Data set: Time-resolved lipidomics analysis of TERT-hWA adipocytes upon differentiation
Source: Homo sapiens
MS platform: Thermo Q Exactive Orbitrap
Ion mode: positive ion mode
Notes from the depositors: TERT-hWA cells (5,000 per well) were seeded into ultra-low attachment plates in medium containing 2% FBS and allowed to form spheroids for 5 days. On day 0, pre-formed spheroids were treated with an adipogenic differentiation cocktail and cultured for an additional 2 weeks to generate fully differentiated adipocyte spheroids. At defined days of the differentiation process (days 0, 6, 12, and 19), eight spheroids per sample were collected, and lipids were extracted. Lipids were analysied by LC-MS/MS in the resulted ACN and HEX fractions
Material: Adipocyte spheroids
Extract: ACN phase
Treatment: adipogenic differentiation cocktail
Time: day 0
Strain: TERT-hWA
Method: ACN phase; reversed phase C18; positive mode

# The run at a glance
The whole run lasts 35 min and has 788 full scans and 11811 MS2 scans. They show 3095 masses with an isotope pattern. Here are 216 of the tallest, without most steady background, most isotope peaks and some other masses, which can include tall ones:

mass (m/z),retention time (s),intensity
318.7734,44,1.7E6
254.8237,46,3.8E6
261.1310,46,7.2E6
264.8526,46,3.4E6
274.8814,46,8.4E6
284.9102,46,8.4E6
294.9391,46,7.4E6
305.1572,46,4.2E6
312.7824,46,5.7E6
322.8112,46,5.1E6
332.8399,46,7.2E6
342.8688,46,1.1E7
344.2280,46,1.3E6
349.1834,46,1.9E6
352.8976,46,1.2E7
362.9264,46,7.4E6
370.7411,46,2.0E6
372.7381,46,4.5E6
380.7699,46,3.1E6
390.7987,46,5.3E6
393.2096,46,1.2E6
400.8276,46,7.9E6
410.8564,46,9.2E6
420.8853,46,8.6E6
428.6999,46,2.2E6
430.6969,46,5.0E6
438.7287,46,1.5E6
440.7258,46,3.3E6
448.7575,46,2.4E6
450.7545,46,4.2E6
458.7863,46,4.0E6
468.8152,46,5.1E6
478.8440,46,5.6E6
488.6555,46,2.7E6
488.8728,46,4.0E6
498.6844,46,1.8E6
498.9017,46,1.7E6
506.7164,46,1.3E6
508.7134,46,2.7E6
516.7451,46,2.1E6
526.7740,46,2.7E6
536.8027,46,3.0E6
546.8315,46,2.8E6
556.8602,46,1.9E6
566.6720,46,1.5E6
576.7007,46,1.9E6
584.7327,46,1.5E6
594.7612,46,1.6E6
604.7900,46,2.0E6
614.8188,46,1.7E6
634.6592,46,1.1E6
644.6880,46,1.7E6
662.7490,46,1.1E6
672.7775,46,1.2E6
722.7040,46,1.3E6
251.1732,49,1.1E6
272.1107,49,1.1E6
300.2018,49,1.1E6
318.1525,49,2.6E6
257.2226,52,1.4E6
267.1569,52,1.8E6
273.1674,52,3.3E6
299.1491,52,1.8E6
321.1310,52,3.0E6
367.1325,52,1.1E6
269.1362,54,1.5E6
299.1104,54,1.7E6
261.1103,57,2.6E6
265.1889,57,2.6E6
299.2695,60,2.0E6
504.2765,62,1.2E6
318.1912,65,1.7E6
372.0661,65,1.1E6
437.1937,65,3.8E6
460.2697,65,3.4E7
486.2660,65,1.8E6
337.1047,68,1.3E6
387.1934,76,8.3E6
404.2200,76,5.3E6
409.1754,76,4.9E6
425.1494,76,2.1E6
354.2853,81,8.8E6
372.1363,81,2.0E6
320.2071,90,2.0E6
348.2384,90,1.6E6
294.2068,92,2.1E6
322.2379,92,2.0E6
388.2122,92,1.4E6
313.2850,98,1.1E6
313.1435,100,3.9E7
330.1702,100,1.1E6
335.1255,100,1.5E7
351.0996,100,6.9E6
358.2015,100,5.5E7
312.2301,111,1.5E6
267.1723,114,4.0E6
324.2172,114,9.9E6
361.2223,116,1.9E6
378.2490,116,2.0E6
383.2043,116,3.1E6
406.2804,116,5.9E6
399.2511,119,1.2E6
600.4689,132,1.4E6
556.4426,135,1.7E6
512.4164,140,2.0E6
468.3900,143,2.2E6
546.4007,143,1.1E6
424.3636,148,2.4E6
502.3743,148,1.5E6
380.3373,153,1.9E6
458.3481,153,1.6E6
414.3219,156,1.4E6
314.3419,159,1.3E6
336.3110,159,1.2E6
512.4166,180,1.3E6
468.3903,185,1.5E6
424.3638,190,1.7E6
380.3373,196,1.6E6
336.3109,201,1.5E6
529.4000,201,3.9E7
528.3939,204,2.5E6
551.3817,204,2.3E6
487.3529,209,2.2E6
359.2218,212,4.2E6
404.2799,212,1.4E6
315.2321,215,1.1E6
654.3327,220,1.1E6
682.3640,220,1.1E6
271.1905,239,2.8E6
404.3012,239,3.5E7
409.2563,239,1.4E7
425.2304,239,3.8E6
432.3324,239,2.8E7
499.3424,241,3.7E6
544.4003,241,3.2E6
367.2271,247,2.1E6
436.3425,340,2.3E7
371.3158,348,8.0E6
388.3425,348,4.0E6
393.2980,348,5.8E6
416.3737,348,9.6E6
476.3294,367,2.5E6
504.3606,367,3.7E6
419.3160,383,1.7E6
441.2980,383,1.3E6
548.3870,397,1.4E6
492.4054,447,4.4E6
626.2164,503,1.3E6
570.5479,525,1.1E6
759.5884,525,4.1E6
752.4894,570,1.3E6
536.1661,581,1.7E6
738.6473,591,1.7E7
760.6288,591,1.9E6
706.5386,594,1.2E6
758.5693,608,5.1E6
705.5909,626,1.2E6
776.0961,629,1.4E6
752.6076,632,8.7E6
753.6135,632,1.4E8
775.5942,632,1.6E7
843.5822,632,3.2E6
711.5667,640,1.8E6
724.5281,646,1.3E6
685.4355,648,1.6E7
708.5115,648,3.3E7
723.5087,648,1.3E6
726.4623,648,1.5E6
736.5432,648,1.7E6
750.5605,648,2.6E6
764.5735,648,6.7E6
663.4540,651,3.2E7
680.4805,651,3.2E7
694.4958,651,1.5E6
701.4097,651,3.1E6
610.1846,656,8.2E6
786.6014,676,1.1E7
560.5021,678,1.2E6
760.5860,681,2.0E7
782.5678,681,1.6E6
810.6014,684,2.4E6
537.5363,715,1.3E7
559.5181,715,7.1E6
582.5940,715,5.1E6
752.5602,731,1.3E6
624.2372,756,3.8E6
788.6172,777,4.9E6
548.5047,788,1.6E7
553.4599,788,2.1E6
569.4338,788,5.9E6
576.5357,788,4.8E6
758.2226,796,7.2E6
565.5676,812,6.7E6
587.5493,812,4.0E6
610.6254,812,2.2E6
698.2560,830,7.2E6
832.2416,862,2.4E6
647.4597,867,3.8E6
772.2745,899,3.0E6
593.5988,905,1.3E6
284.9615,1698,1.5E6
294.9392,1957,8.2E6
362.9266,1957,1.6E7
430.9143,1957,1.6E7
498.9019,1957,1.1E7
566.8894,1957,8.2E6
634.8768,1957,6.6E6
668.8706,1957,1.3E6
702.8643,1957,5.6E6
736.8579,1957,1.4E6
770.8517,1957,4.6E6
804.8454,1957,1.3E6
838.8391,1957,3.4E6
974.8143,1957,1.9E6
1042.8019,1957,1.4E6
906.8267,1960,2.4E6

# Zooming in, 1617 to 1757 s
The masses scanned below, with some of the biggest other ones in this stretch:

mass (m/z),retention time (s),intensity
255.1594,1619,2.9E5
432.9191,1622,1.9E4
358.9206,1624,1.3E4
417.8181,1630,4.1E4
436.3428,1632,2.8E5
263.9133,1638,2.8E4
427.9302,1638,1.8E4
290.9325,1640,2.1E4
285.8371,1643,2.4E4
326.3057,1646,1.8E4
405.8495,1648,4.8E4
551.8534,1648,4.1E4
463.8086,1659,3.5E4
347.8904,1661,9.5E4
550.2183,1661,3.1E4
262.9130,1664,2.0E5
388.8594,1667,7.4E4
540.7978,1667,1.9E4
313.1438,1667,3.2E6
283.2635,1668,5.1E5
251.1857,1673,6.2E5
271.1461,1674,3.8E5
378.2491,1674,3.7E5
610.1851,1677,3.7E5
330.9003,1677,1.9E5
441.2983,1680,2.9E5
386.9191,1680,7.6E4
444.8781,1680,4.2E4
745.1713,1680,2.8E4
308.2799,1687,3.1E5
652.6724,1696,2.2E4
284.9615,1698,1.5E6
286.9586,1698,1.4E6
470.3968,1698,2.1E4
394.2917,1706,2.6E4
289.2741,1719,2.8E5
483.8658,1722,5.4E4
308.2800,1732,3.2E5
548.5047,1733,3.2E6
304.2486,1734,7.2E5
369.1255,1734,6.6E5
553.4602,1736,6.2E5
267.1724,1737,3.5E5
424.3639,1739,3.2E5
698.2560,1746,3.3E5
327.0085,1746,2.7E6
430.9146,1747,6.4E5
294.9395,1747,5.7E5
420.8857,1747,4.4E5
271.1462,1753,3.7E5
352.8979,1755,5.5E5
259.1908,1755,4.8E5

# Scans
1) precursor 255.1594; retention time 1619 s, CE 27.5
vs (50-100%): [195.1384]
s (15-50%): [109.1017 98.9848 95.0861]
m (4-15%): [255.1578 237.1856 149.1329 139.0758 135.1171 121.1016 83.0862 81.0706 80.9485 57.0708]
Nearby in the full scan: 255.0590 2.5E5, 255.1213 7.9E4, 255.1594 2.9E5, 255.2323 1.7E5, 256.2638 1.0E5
Likely formula C14H22O4 ([M+H]+, ion C14H23O4+). The spectrum may be mixed.
Peak formulas, by exact mass:
  57.0708: C4H9+
  81.0706: C6H9+
  83.0862: C6H11+
  95.0861: C7H11+
  109.1017: C8H13+
  121.1016: C9H13+
  135.1171: C10H15+
  139.0758: C8H11O2+
  149.1329: C11H17+
  195.1384: C12H19O2+
  255.1578: C14H23O4+ precursor

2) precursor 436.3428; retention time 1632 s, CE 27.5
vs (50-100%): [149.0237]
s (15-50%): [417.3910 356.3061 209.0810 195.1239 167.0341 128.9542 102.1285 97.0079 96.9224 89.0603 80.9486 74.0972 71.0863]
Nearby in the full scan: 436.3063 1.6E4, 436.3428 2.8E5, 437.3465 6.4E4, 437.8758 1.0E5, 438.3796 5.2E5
The ion is C26H46NO4+.

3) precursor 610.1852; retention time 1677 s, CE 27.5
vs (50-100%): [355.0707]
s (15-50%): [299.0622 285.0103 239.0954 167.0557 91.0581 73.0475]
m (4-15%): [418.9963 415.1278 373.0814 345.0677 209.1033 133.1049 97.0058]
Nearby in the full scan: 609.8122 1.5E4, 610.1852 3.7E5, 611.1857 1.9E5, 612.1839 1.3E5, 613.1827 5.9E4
Likely siloxane background ion.

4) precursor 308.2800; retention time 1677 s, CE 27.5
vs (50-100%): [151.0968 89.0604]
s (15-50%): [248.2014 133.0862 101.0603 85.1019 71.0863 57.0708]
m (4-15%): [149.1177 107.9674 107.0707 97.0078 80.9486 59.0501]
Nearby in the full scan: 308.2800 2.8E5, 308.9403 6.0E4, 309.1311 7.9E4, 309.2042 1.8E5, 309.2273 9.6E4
Tentatively 2-[2-(2-decoxyethoxy)ethoxy]ethanol, CCCCCCCCCCOCCOCCOCCO or a related isomer (C16H34O4, [M+NH4]+). Likely class: Organooxygen compounds.
Ranked candidates for C16H34O4 [M+NH4]+:
  2-[2-(2-decoxyethoxy)ethoxy]ethanol, CCCCCCCCCCOCCOCCOCCO 0.39
  2-[2-(2-decan-2-yloxyethoxy)ethoxy]ethanol, CCCCCCCCC(C)OCCOCCOCCO 0.18
  none of these 0.43
Peak formulas, by exact mass:
  57.0708: C4H9+
  59.0501: C3H7O+
  71.0863: C5H11+
  85.1019: C6H13+
  101.0603: C5H9O2+
  107.0707: C4H11O3+
  149.1177: C7H17O3+
  151.0968: C6H15O4+

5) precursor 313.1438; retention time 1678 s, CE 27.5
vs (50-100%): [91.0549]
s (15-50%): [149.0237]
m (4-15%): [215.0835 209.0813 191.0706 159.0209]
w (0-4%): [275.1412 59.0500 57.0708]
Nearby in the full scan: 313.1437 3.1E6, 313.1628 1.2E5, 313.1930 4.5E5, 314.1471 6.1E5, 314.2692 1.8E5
[M+H]+ of C19H20O4; probably Benzyl butyl phthalate, CCCCOC(=O)c1ccccc1C(=O)OCc1ccccc1 or a near isomer. Likely class: Benzene and substituted derivatives.
Peak formulas, by exact mass:
  91.0549: C7H7+
  149.0237: C8H5O3+
  191.0706: C11H11O3+
  209.0813: C11H13O4+

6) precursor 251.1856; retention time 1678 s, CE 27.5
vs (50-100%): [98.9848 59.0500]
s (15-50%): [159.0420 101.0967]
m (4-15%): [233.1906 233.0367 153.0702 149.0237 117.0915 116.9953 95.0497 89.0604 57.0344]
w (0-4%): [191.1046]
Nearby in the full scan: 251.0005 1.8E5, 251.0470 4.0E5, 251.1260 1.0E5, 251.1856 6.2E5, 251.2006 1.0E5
Likely formula C12H26O5 ([M+H]+, ion C12H27O5+). The spectrum may be mixed.

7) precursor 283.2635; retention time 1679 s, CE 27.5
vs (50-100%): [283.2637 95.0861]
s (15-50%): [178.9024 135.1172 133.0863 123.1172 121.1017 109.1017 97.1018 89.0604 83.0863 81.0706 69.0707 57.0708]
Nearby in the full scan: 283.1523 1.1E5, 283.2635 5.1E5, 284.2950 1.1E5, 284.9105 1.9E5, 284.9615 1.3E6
Likely formula C18H34O2 ([M+H]+, ion C18H35O2+).
Peak formulas, by exact mass:
  57.0708: C4H9+
  69.0707: C5H9+
  81.0706: C6H9+
  83.0863: C6H11+
  95.0861: C7H11+
  97.1018: C7H13+
  109.1017: C8H13+
  121.1017: C9H13+
  123.1172: C9H15+
  135.1172: C10H15+
  283.2637: C18H35O2+ precursor

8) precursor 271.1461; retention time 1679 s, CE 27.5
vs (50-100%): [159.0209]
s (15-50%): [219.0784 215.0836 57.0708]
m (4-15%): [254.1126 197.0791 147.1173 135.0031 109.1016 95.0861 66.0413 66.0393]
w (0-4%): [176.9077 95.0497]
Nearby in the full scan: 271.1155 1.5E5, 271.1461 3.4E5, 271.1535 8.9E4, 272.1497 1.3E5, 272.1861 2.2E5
Likely formula C14H23O3P ([M+H]+, ion C14H24O3P+). Likely class: Benzene and substituted derivatives. This scan alone may not settle the call. The spectrum may be mixed.
Ranked candidates for C14H23O3P [M+H]+:
  (2,4-ditert-butylphenyl) dihydrogen phosphite, CC(C)(C)c1ccc(OP(O)O)c(C(C)(C)C)c1 0.29
  none of these 0.71
Peak formulas, by exact mass:
  57.0708: C4H9+
  95.0861: C7H11+
  109.1016: C8H13+
  147.1173: C11H15+
  159.0209: C6H8O3P+
  215.0836: C10H16O3P+

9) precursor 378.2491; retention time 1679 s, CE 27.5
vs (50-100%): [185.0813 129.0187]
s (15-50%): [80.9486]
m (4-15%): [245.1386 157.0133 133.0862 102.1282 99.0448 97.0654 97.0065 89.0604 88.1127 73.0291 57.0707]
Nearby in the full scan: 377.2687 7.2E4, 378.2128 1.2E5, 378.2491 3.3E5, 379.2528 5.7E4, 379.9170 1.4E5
[M+NH4]+ of C18H32O7, probably Tributyl citrate, CCCCOC(=O)CC(O)(CC(=O)OCCCC)C(=O)OCCCC.
Ranked candidates for C18H32O7 [M+NH4]+:
  Tributyl citrate, CCCCOC(=O)CC(O)(CC(=O)OCCCC)C(=O)OCCCC 0.79
  tris(2-methylpropyl) 2-hydroxypropane-1,2,3-tricarboxylate, CC(C)COC(=O)CC(O)(CC(=O)OCC(C)C)C(=O)OCC(C)C 0.05
  none of these 0.16
Peak formulas, by exact mass:
  57.0707: C4H9+ from *CCCC
  73.0291: C3H5O2+
  89.0604: C4H9O2+
  97.0654: C6H9O+
  99.0448: C5H7O2+
  129.0187: C5H5O4+
  133.0862: C6H13O3+
  157.0133: C6H5O5+
  185.0813: C9H13O4+
  245.1386: C12H21O5+ from *C(O)(CC(=O)OCCCC)C(=O)OCCCC

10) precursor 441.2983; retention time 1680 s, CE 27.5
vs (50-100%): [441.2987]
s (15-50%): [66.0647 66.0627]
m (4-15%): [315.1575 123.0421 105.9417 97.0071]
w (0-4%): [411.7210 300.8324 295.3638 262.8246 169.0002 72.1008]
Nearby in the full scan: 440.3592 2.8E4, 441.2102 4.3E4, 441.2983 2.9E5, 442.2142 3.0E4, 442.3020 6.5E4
The ion is C26H42NaO4+. This ion alone may not settle the call.

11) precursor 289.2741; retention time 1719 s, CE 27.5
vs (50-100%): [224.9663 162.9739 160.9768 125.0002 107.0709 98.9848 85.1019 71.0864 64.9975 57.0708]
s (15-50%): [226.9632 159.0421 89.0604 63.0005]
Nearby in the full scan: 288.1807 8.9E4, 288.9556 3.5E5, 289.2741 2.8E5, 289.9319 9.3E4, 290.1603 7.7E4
Likely formula C17H36O3 ([M+H]+, ion C17H37O3+). Some main peaks are unassigned, so the spectrum may be mixed. The spectrum may be mixed.

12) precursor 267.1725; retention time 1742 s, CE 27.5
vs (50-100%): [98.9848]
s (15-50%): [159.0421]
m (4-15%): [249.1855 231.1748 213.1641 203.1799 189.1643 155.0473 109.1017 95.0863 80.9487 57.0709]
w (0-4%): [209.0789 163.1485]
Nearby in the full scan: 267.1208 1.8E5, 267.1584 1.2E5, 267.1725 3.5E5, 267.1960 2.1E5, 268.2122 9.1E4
Likely formula C12H27O4P ([M+H]+, ion C12H28O4P+). This scan alone may not settle the call. The spectrum may be mixed.
Ranked candidates for C12H27O4P [M+H]+:
  Tributyl phosphate, CCCCOP(=O)(OCCCC)OCCCC 0.23
  Triisobutyl phosphate, CC(C)COP(=O)(OCC(C)C)OCC(C)C 0.06
  none of these 0.71
Peak formulas, by exact mass:
  57.0709: C4H9+
  95.0863: C7H11+
  98.9848: H4O4P+
  109.1017: C8H13+
  155.0473: C4H12O4P+

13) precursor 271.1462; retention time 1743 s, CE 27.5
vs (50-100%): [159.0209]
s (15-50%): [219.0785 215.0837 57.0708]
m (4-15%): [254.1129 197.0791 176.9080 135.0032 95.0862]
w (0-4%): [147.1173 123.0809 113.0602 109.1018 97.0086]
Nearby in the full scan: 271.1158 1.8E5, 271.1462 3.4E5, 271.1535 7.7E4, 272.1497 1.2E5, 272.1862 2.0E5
Best ion formula, uncertain: C14H24O3P+. This spectrum alone may not be enough to confirm it. The spectrum may be mixed.
Ranked candidates for C14H23O3P [M+H]+:
  (2,4-ditert-butylphenyl) dihydrogen phosphite, CC(C)(C)c1ccc(OP(O)O)c(C(C)(C)C)c1 0.23
  none of these 0.77
Peak formulas, by exact mass:
  57.0708: C4H9+
  95.0862: C7H11+
  159.0209: C6H8O3P+
  215.0837: C10H16O3P+

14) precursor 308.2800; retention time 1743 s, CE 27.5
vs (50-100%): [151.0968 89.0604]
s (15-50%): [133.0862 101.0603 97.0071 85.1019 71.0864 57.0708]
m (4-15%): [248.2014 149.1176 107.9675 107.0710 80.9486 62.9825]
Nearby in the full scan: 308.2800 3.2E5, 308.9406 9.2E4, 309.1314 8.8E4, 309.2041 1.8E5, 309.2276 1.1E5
Tentatively 2-[2-(2-decoxyethoxy)ethoxy]ethanol, CCCCCCCCCCOCCOCCOCCO or a related isomer (C16H34O4, [M+NH4]+). Likely class: Organooxygen compounds.
Ranked candidates for C16H34O4 [M+NH4]+:
  2-[2-(2-decoxyethoxy)ethoxy]ethanol, CCCCCCCCCCOCCOCCOCCO 0.39
  2-[2-(2-decan-2-yloxyethoxy)ethoxy]ethanol, CCCCCCCCC(C)OCCOCCOCCO 0.18
  none of these 0.43
Peak formulas, by exact mass:
  57.0708: C4H9+
  71.0864: C5H11+
  85.1019: C6H13+
  101.0603: C5H9O2+
  107.0710: C4H11O3+
  149.1176: C7H17O3+
  151.0968: C6H15O4+

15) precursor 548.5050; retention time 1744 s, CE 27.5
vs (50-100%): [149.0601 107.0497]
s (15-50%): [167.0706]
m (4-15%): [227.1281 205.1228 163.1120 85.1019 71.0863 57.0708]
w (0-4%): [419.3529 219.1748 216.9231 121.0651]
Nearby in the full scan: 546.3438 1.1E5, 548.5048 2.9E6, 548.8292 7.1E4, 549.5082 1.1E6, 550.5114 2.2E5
[M+NH4]+ of C35H62O3; probably Irganox 1076, CCCCCCCCCCCCCCCCCCOC(=O)CCc1cc(C(C)(C)C)c(O)c(C(C)(C)C)c1 or a near isomer.
Peak formulas, by exact mass:
  57.0708: C4H9+
  71.0863: C5H11+
  85.1019: C6H13+
  107.0497: C7H7O+
  149.0601: C9H9O2+
  163.1120: C11H15O+
  167.0706: C9H11O3+
  205.1228: C13H17O2+

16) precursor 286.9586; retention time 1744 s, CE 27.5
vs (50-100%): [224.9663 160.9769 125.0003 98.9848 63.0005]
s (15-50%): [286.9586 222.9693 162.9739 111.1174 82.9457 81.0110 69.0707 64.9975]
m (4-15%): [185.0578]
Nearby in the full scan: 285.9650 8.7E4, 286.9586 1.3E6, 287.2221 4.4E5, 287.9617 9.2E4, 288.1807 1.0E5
The ion is C6H13Cl3O4P+. The selected precursor is its M+2 isotope peak.

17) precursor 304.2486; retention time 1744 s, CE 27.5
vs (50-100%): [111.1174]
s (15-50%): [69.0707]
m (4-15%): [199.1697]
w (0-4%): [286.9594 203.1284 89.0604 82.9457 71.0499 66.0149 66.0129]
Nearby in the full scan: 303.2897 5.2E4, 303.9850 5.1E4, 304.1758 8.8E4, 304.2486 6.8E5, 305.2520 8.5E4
[M+NH4]+ of C16H30O4, probably 2,2,4-Trimethyl-1,3-pentadienol diisobutyrate, CC(C)C(=O)OCC(C)(C)C(OC(=O)C(C)C)C(C)C. Likely class: Carboxylic acids and derivatives.
Ranked candidates for C16H30O4 [M+NH4]+:
  2,2,4-Trimethyl-1,3-pentadienol diisobutyrate, CC(C)C(=O)OCC(C)(C)C(OC(=O)C(C)C)C(C)C 0.88
  (3-butanoyloxy-2,2,4-trimethylpentyl) butanoate, CCCC(=O)OCC(C)(C)C(OC(=O)CCC)C(C)C 0.04
  none of these 0.08
Peak formulas, by exact mass:
  69.0707: C5H9+
  111.1174: C8H15+
  199.1697: C12H23O2+

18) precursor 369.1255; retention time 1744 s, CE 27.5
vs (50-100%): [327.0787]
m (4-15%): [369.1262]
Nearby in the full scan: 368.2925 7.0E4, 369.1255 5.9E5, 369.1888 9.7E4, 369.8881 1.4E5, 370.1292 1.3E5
[M+H]+ of C21H21O4P; best candidate, uncertain: 2-Isopropylphenyl diphenyl phosphate, CC(C)c1ccccc1OP(=O)(Oc1ccccc1)Oc1ccccc1. Likely class: Organic phosphoric acids and derivatives.
Ranked candidates for C21H21O4P [M+H]+:
  2-Isopropylphenyl diphenyl phosphate, CC(C)c1ccccc1OP(=O)(Oc1ccccc1)Oc1ccccc1 0.57
  diphenyl (4-propan-2-ylphenyl) phosphate, CC(C)c1ccc(OP(=O)(Oc2ccccc2)Oc2ccccc2)cc1 0.16
  none of these 0.27
Peak formulas, by exact mass:
  327.0787: C18H16O4P+
  369.1262: C21H22O4P+ precursor

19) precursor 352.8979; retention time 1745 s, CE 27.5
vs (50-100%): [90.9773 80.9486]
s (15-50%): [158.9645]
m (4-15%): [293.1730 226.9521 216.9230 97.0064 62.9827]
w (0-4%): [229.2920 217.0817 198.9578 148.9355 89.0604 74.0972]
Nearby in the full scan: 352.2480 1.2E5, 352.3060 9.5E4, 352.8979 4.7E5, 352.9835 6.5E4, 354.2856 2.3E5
Likely inorganic or metal-containing ion.

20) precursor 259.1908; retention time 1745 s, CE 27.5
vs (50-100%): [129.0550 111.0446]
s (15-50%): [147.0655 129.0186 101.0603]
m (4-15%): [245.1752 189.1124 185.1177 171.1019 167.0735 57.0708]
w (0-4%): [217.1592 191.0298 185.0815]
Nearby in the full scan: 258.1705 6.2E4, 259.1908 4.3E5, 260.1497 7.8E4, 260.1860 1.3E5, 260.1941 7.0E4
Likely formula C14H26O4 ([M+H]+, ion C14H27O4+). Likely class: Fatty Acyls.
Peak formulas, by exact mass:
  57.0708: C4H9+
  101.0603: C5H9O2+
  111.0446: C6H7O2+
  129.0550: C6H9O3+
  147.0655: C6H11O4+
  171.1019: C9H15O3+
  185.1177: C10H17O3+
  189.1124: C9H17O4+
  245.1752: C13H25O4+

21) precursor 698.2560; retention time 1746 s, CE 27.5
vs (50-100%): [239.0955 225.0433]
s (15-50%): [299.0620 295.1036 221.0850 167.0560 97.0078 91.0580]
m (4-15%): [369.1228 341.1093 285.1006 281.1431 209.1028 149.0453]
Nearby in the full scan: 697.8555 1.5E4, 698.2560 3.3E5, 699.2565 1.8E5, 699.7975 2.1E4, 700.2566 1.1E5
Likely siloxane background ion.

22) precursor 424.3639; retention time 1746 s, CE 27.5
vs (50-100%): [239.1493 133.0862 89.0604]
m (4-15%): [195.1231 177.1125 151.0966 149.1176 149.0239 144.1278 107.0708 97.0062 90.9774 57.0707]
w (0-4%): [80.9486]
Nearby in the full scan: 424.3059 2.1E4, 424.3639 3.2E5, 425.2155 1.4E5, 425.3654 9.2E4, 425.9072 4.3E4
[M+NH4]+ of C22H46O6; probably Laureth-5, CCCCCCCCCCCCOCCOCCOCCOCCOCCO or a near isomer. Likely class: Organooxygen compounds.
Ranked candidates for C22H46O6 [M+NH4]+:
  Laureth-5, CCCCCCCCCCCCOCCOCCOCCOCCOCCO 0.48
  CCCCCCCCCCC(C)OCCOCCOCCOCCOCCO 0.17
  CCCCCCCCCC(CC)OCCOCCOCCOCCOCCO 0.09
  CCCCCCCC(CCCC)OCCOCCOCCOCCOCCO 0.04
  none of these 0.22
Peak formulas, by exact mass:
  57.0707: C4H9+
  107.0708: C4H11O3+
  149.1176: C7H17O3+
  151.0966: C6H15O4+
  195.1231: C8H19O5+
  239.1493: C10H23O6+

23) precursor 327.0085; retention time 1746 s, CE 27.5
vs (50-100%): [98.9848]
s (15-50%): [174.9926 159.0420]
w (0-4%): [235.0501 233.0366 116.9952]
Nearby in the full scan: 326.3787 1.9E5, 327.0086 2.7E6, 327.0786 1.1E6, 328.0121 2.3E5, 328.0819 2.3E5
Best ion formula, uncertain: C9H19Cl3O4P+.

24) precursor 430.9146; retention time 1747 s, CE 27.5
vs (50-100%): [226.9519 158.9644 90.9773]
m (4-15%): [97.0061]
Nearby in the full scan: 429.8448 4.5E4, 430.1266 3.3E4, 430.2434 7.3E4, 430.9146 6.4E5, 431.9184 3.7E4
Likely salt cluster ion.

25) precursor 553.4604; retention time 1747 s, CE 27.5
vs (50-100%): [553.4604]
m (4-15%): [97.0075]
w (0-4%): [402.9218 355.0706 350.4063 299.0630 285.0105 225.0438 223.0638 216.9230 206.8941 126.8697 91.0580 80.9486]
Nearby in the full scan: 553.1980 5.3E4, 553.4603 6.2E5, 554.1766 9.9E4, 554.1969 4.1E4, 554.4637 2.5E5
The ion is C35H62NaO3+. This ion alone may not settle the call.

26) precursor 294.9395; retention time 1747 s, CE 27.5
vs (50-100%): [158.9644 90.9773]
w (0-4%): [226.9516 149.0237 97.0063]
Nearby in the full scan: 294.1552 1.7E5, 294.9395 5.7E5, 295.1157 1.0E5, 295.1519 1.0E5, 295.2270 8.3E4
Likely salt cluster ion.

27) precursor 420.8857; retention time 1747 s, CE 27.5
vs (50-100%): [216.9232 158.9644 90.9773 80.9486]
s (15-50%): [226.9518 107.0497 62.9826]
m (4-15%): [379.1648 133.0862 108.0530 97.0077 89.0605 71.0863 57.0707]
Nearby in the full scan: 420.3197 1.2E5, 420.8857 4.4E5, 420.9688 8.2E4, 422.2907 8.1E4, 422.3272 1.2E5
Likely inorganic or metal-containing ion.

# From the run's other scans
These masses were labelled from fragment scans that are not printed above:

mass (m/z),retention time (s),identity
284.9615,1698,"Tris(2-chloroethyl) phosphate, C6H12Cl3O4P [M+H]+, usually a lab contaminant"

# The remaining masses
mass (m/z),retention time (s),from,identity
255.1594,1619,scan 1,probably C14H22O4 [M+H]+ (the spectrum may be mixed)
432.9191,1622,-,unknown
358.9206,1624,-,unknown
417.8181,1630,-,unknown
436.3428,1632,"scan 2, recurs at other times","probably C26H46NO4+ (perhaps background, or a peak's tail)"
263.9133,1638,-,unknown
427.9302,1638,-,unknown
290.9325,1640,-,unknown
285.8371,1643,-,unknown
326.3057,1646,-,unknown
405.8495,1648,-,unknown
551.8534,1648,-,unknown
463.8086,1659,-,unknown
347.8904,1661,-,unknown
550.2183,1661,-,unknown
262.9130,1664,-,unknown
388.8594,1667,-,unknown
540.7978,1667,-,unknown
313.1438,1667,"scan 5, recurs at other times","likely Benzyl butyl phthalate or an isomer, C19H20O4 [M+H]+, usually a lab contaminant (perhaps background, or a peak's tail)"
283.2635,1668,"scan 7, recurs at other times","probably C18H34O2 [M+H]+ (perhaps background, or a peak's tail)"
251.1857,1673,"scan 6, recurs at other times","probably C12H26O5 [M+H]+ (the spectrum may be mixed) (perhaps background, or a peak's tail)"
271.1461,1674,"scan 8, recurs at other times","probably C14H23O3P [M+H]+ (the spectrum may be mixed) (perhaps background, or a peak's tail)"
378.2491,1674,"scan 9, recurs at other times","likely Tributyl citrate, C18H32O7 [M+NH4]+, usually a lab contaminant (perhaps background, or a peak's tail)"
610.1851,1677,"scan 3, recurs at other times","probably a siloxane background ion (perhaps background, or a peak's tail)"
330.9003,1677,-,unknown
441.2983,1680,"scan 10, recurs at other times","probably C26H42NaO4+ (perhaps background, or a peak's tail)"
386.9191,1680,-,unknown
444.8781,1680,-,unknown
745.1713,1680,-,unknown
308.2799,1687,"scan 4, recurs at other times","tentatively 2-[2-(2-decoxyethoxy)ethoxy]ethanol or an isomer, C16H34O4 [M+NH4]+, usually a lab contaminant (perhaps background, or a peak's tail)"
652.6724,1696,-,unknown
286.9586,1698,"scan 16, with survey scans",probably an isotope peak of 284.9615
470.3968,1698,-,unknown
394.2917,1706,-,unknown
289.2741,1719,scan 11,probably C17H36O3 [M+H]+ (the spectrum may be mixed)
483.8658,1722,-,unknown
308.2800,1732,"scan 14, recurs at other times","tentatively 2-[2-(2-decoxyethoxy)ethoxy]ethanol or an isomer, C16H34O4 [M+NH4]+, usually a lab contaminant (perhaps background, or a peak's tail)"
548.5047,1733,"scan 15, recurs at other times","likely Irganox 1076 or an isomer, C35H62O3 [M+NH4]+, usually a lab contaminant (perhaps background, or a peak's tail)"
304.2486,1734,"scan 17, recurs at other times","likely 2,2,4-Trimethyl-1,3-pentadienol diisobutyrate, C16H30O4 [M+NH4]+, usually a lab contaminant (perhaps background, or a peak's tail)"
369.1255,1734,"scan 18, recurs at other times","tentatively 2-Isopropylphenyl diphenyl phosphate, C21H21O4P [M+H]+, usually a lab contaminant (perhaps background, or a peak's tail)"
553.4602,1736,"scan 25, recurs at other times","probably C35H62NaO3+ (perhaps background, or a peak's tail)"
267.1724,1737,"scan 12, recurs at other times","probably C12H27O4P [M+H]+ (the spectrum may be mixed) (perhaps background, or a peak's tail)"
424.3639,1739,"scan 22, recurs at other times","likely Laureth-5 or an isomer, C22H46O6 [M+NH4]+, usually a lab contaminant (perhaps background, or a peak's tail)"
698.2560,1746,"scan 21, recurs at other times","probably a siloxane background ion (perhaps background, or a peak's tail)"
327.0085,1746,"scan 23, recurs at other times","tentatively C9H19Cl3O4P+ (perhaps background, or a peak's tail)"
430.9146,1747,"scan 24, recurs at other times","probably a salt cluster ion (perhaps background, or a peak's tail)"
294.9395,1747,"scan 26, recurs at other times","probably a salt cluster ion (perhaps background, or a peak's tail)"
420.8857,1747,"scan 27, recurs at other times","probably an inorganic or metal-containing ion (perhaps background, or a peak's tail)"
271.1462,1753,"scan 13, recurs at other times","tentatively C14H24O3P+ (the spectrum may be mixed) (perhaps background, or a peak's tail)"
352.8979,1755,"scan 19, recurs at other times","probably an inorganic or metal-containing ion (perhaps background, or a peak's tail)"
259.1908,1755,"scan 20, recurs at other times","probably C14H26O4 [M+H]+ (perhaps background, or a peak's tail)"